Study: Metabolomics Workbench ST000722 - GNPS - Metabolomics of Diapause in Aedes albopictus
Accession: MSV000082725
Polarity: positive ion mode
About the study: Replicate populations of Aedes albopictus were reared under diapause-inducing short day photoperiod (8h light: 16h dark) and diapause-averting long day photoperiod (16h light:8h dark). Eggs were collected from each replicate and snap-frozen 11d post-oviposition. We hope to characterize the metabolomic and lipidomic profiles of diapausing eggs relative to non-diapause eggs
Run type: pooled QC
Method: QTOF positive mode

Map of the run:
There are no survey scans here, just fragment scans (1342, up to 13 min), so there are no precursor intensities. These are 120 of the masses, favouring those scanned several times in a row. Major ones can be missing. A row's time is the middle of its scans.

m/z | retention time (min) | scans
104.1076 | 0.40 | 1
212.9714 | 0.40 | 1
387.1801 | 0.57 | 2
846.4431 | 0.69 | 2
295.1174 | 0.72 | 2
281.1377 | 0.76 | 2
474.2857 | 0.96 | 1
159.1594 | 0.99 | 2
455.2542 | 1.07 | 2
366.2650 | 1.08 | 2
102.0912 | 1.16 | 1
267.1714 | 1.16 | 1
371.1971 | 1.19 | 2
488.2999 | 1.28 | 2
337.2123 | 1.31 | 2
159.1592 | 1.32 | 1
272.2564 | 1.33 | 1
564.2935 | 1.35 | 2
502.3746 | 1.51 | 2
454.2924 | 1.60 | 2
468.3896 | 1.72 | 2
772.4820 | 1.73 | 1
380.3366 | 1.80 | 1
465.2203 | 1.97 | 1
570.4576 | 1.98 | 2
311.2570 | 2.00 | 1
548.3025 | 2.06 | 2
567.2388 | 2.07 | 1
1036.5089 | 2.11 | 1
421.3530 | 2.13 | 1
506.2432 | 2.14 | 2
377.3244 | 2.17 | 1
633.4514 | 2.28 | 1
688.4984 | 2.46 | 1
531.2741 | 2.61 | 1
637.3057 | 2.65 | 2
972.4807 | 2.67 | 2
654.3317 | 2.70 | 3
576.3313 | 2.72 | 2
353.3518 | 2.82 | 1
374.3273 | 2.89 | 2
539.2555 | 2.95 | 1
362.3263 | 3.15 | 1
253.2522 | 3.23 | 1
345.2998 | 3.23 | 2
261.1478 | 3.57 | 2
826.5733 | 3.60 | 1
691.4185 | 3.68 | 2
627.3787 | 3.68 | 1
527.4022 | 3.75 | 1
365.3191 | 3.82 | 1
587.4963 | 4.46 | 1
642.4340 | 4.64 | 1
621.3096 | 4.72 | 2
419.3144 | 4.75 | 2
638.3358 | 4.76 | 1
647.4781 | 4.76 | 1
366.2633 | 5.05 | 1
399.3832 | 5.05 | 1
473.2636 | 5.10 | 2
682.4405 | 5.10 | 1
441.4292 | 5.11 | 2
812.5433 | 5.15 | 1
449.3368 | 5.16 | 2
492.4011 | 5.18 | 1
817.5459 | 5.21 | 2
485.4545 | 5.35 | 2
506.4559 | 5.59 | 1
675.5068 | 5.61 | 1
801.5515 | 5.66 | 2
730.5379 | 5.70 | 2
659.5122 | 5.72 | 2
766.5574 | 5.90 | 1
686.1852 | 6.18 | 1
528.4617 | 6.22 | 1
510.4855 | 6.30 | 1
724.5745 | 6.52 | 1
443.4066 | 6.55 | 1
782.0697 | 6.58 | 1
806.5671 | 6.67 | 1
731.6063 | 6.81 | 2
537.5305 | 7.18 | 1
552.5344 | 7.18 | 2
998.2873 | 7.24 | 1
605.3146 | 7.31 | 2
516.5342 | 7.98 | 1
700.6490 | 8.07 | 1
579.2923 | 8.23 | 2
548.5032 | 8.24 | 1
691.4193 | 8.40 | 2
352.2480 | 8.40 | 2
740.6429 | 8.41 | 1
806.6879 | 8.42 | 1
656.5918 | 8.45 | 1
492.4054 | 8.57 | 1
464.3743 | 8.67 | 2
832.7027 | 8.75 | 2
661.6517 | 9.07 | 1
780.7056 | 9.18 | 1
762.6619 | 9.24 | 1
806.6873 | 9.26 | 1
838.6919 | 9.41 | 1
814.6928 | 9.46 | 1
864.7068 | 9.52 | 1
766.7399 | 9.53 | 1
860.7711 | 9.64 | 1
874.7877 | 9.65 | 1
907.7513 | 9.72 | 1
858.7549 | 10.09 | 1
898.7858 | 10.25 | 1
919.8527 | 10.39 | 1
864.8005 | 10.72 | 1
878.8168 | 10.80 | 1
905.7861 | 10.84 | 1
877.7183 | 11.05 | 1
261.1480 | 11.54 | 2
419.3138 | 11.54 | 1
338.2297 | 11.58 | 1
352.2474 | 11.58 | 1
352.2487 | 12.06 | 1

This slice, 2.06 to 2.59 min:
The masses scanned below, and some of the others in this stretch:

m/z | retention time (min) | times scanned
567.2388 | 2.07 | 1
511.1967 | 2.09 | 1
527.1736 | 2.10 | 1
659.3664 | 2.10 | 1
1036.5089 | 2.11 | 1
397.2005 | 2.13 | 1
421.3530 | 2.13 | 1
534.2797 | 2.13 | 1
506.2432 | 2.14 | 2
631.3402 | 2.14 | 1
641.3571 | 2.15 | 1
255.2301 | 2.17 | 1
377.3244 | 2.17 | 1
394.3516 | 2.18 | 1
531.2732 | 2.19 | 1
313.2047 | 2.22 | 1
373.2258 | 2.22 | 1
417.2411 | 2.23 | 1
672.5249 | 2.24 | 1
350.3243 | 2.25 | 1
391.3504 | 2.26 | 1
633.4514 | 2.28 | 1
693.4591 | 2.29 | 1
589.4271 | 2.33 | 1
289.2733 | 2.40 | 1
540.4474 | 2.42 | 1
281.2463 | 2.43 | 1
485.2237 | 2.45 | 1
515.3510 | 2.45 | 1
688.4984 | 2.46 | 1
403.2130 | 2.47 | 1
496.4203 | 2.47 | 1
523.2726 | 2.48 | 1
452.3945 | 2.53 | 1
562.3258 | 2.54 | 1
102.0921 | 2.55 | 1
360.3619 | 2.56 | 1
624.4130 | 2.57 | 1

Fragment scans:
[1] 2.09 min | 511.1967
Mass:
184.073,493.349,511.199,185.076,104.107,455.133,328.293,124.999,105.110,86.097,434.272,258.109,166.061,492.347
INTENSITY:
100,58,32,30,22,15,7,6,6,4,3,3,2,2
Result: Mass differences fit C4H8 to 455.133. Fragments with one fitting formula: 104.107 C5H14NO+. No confident formula. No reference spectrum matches.

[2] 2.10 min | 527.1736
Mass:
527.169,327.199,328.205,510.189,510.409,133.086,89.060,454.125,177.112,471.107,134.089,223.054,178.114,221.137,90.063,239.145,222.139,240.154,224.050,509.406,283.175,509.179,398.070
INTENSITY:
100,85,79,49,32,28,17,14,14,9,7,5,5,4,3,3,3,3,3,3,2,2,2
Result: Ion formula probably C23H38KO7P2+. Another ion of the same compound would help confirm this. Estimated probability 0.55.
Annotated peaks:
89.060 C4H9O2+
133.086 C6H13O3+
177.112 C8H17O4+
328.205 C21H28O3+•
454.125 C23H29KO3P2+•
527.169 precursor

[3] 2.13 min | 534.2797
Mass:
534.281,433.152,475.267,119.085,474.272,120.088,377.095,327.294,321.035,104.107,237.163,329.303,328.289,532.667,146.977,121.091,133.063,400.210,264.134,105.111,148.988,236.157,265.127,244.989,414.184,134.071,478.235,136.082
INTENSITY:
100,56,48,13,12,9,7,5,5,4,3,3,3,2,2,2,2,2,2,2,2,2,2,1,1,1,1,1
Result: Fragments with one fitting formula: 119.085 C9H11+, 104.107 C5H14NO+. No confident formula. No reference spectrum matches.

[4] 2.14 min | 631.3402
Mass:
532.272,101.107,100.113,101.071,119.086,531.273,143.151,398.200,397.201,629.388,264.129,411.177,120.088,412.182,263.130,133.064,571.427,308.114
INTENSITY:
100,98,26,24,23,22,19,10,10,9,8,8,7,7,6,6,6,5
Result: Fragments with one fitting formula: 119.086 C9H11+, 101.107 C5H13N2+, 101.071 C4H9N2O+, 100.113 C6H14N+. No confident formula. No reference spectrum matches.

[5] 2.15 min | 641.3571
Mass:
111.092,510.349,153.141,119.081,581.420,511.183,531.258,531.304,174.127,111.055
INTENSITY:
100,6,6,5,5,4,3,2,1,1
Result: Fragments with one fitting formula: 119.081 C4H11N2O2+, 111.092 C6H11N2+. No confident formula. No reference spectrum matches.

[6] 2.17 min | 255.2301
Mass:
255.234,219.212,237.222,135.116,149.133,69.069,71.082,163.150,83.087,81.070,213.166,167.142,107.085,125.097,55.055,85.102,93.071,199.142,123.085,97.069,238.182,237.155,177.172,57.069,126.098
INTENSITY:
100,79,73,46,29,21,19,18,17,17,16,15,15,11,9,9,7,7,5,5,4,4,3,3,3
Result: Ion formula probably C16H31O2+. A better scan would help confirm this. Estimated probability 0.55.
Annotated peaks:
81.070 C6H9+
85.102 C6H13+
93.071 C7H9+
107.085 C8H11+
135.116 C10H15+
167.142 C11H19O+ loss of C5H12O
219.212 C16H27+ loss of 2 H2O
237.222 C16H29O+ loss of H2O
255.234 precursor

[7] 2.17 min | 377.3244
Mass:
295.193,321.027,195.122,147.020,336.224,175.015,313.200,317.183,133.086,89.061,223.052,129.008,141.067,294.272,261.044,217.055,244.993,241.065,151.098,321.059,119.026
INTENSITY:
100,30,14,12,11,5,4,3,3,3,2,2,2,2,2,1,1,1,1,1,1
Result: Ion formula probably C21H45O5+. A better scan would help confirm this.

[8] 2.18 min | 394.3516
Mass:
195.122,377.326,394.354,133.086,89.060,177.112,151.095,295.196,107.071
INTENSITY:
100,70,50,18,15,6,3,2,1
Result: Ion C21H48NO5+, likely [M+NH4]+ of C21H44O5; structure open. Estimated probability 0.95. Class: Organooxygen compounds.
Chance of each structure for C21H44O5 [M+NH4]+:
0.26 2-[2-[2-(2-tridecoxyethoxy)ethoxy]ethoxy]ethanol, CCCCCCCCCCCCCOCCOCCOCCOCCO
0.03 2-[2-[2-[2-(11-methyldodecoxy)ethoxy]ethoxy]ethoxy]ethanol, CC(C)CCCCCCCCCCOCCOCCOCCOCCO
0.71 none of these
Annotated peaks:
195.122 C8H19O5+
377.326 C21H45O5+ loss of NH3
394.354 precursor

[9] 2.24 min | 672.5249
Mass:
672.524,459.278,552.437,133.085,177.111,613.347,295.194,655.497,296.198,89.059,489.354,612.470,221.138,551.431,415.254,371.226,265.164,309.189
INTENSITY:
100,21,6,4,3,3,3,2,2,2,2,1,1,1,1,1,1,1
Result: Ion C34H74NO11+, likely [M+NH4]+ of C34H70O11; structure open. Estimated probability 0.86.
Chance of each structure for C34H70O11 [M+NH4]+:
0.35 CCCCCCCCCCCCCCOCCOCCOCCOCCOCCOCCOCCOCCOCCOCCO
0.05 CCCCCCCCCCCCC(C)OCCOCCOCCOCCOCCOCCOCCOCCOCCOCCO (in silico)
0.60 none of these
Annotated peaks:
89.059 C4H9O2+
221.138 C10H21O5+
295.194 C20H25NO+•
459.278 C20H43O11+
552.437 C33H60O6+•
612.470 C31H66NO10+ loss of C3H8O
655.497 C34H71O11+ loss of NH3
672.524 precursor

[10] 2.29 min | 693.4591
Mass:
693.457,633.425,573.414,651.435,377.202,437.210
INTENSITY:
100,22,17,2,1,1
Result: Comes out with scan 9, and together they fit one molecule, C34H70O11, as [M+NH4]+ there and [M+K]+ here. That would make the ion C34H70KO11+.

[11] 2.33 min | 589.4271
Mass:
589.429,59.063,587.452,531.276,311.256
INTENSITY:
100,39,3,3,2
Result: Ion formula probably C30H62NaO9+. Another ion of the same compound would help confirm this.

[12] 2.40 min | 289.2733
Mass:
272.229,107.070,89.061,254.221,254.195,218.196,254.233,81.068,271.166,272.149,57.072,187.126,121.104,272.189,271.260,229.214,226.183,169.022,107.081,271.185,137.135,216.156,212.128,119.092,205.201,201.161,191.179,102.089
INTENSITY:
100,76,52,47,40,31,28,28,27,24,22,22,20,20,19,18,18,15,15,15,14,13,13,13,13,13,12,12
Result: Fragments with one fitting formula: 107.070 C4H11O3+, 89.061 C4H9O2+. No confident formula. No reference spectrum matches.

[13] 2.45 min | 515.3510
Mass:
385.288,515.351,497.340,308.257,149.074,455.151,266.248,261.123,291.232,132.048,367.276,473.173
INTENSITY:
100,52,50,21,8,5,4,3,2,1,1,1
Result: Ion C27H51N2O5S+, likely [M+H]+ of C27H50N2O5S; structure open. Estimated probability 0.90. Class: Fatty Acyls.
Chance of each structure for C27H50N2O5S [M+H]+:
0.17 CCCCCCC=CCCCCCCCC(=O)SCCNC(=O)CCNC(=O)C(O)C(C)(C)CO (in silico)
0.83 none of these
Annotated peaks:
149.074 C5H13N2OS+
266.248 C17H32NO+
308.257 C19H34NO2+
385.288 C21H41N2O2S+
497.340 C27H49N2O4S+ loss of H2O
515.351 precursor

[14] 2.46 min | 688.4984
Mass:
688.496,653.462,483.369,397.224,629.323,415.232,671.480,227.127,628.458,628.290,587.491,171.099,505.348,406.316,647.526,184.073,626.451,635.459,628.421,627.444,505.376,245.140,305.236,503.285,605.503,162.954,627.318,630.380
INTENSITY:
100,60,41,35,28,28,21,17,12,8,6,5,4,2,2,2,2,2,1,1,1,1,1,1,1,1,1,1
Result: Ion formula probably C37H70NO10+.
Annotated peaks:
227.127 C12H19O4+
406.316 C21H44NO6+
415.232 C21H35O8+
483.369 C28H51O6+
587.491 C34H67O7+
628.458 C35H64O9+•
653.462 C37H65O9+ loss of H2O + NH3
688.496 precursor

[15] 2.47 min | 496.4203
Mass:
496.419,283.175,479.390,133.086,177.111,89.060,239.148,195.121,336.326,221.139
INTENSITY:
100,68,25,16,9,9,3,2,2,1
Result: Ion C26H58NO7+, likely [M+NH4]+ of C26H54O7; structure open. Estimated probability 0.99. Class: Organooxygen compounds.
Annotated peaks:
239.148 C10H23O6+
283.175 C12H27O7+
496.419 precursor

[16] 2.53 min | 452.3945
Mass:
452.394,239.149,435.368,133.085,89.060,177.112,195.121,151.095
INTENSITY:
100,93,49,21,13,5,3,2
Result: Ion C24H54NO6+, likely [M+NH4]+ of C24H50O6; structure open. Estimated probability 0.98. Class: Organooxygen compounds.
Chance of each structure for C24H50O6 [M+NH4]+:
0.43 CCCCCCCCCCCCCCOCCOCCOCCOCCOCCO
0.05 CCCCCCCCCCCCC(C)OCCOCCOCCOCCOCCO (in silico)
0.52 none of these
Annotated peaks:
239.149 C10H23O6+
435.368 C24H51O6+ loss of NH3
452.394 precursor

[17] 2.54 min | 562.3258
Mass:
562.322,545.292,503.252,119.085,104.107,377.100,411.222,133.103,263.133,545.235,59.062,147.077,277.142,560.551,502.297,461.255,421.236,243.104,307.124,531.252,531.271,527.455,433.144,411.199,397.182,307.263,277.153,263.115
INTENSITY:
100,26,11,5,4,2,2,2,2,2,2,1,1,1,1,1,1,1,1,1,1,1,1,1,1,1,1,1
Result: Mass differences fit C3H9N to 503.252. Fragments with one fitting formula: 119.085 C9H11+, 104.107 C5H14NO+. No confident formula. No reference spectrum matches.

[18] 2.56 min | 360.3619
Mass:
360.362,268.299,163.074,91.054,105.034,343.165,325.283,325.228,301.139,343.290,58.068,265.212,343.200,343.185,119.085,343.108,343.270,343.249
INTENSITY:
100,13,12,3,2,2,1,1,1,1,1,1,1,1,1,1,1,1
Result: [M]+ of C25H46N: Cetalkonium, CCCCCCCCCCCCCCCC[N+](C)(C)Cc1ccccc1, or an isomer much like it.

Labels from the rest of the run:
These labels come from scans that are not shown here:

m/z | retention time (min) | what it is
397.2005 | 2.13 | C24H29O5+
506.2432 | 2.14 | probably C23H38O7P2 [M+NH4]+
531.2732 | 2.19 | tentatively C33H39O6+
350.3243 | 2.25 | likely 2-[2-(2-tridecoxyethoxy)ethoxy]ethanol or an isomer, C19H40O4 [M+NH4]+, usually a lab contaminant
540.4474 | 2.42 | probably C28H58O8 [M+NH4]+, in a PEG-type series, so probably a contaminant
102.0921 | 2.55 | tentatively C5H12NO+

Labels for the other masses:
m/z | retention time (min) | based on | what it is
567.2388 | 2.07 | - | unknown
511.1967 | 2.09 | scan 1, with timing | probably [M+Na]+ of the molecule that gives 506.2432 (C23H38O7P2)
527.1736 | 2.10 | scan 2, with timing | probably [M+K]+ of the molecule that gives 506.2432 (C23H38O7P2)
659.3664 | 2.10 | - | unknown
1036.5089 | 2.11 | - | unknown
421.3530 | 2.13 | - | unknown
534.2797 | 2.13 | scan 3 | unknown
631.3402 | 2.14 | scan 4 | unknown
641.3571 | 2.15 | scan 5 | unknown
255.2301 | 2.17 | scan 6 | tentatively C16H31O2+
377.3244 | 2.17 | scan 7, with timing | probably [M+H]+ of the molecule that gives 394.3516 (C21H44O5), in a PEG-type series, so probably a contaminant
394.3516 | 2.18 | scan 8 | probably C21H44O5 [M+NH4]+, in a PEG-type series, so probably a contaminant
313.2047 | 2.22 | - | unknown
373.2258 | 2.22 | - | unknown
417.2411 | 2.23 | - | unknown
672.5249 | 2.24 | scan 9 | probably C34H70O11 [M+NH4]+
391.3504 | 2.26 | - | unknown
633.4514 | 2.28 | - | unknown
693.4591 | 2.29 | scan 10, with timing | probably [M+K]+ of the molecule that gives 672.5249 (C34H70O11)
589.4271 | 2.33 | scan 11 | tentatively C30H62NaO9+
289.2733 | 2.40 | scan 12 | unknown
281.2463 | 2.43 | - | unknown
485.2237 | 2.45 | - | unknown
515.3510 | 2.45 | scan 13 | probably C27H50N2O5S [M+H]+
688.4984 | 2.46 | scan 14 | tentatively C37H70NO10+
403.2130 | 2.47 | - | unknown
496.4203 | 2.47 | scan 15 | probably C26H54O7 [M+NH4]+, in a PEG-type series, so probably a contaminant
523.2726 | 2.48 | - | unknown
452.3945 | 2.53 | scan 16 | probably C24H50O6 [M+NH4]+, in a PEG-type series, so probably a contaminant
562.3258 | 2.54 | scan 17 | unknown
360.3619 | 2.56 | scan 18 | likely Cetalkonium or an isomer, C25H46N [M]+, usually a lab contaminant
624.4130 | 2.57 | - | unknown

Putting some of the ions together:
- At 2.14 min, 3 masses probably come from one molecule, C23H38O7P2: 506.2432 [M+NH4]+, 511.1967 [M+Na]+ and 527.1736 [M+K]+.
- At 2.18 min, 2 masses probably come from one molecule, C21H44O5, in a PEG-type series, so probably a contaminant: 394.3516 [M+NH4]+ and 377.3244 [M+H]+.
- At 2.24 min, 2 masses probably come from one molecule, C34H70O11: 672.5249 [M+NH4]+ and 693.4591 [M+K]+.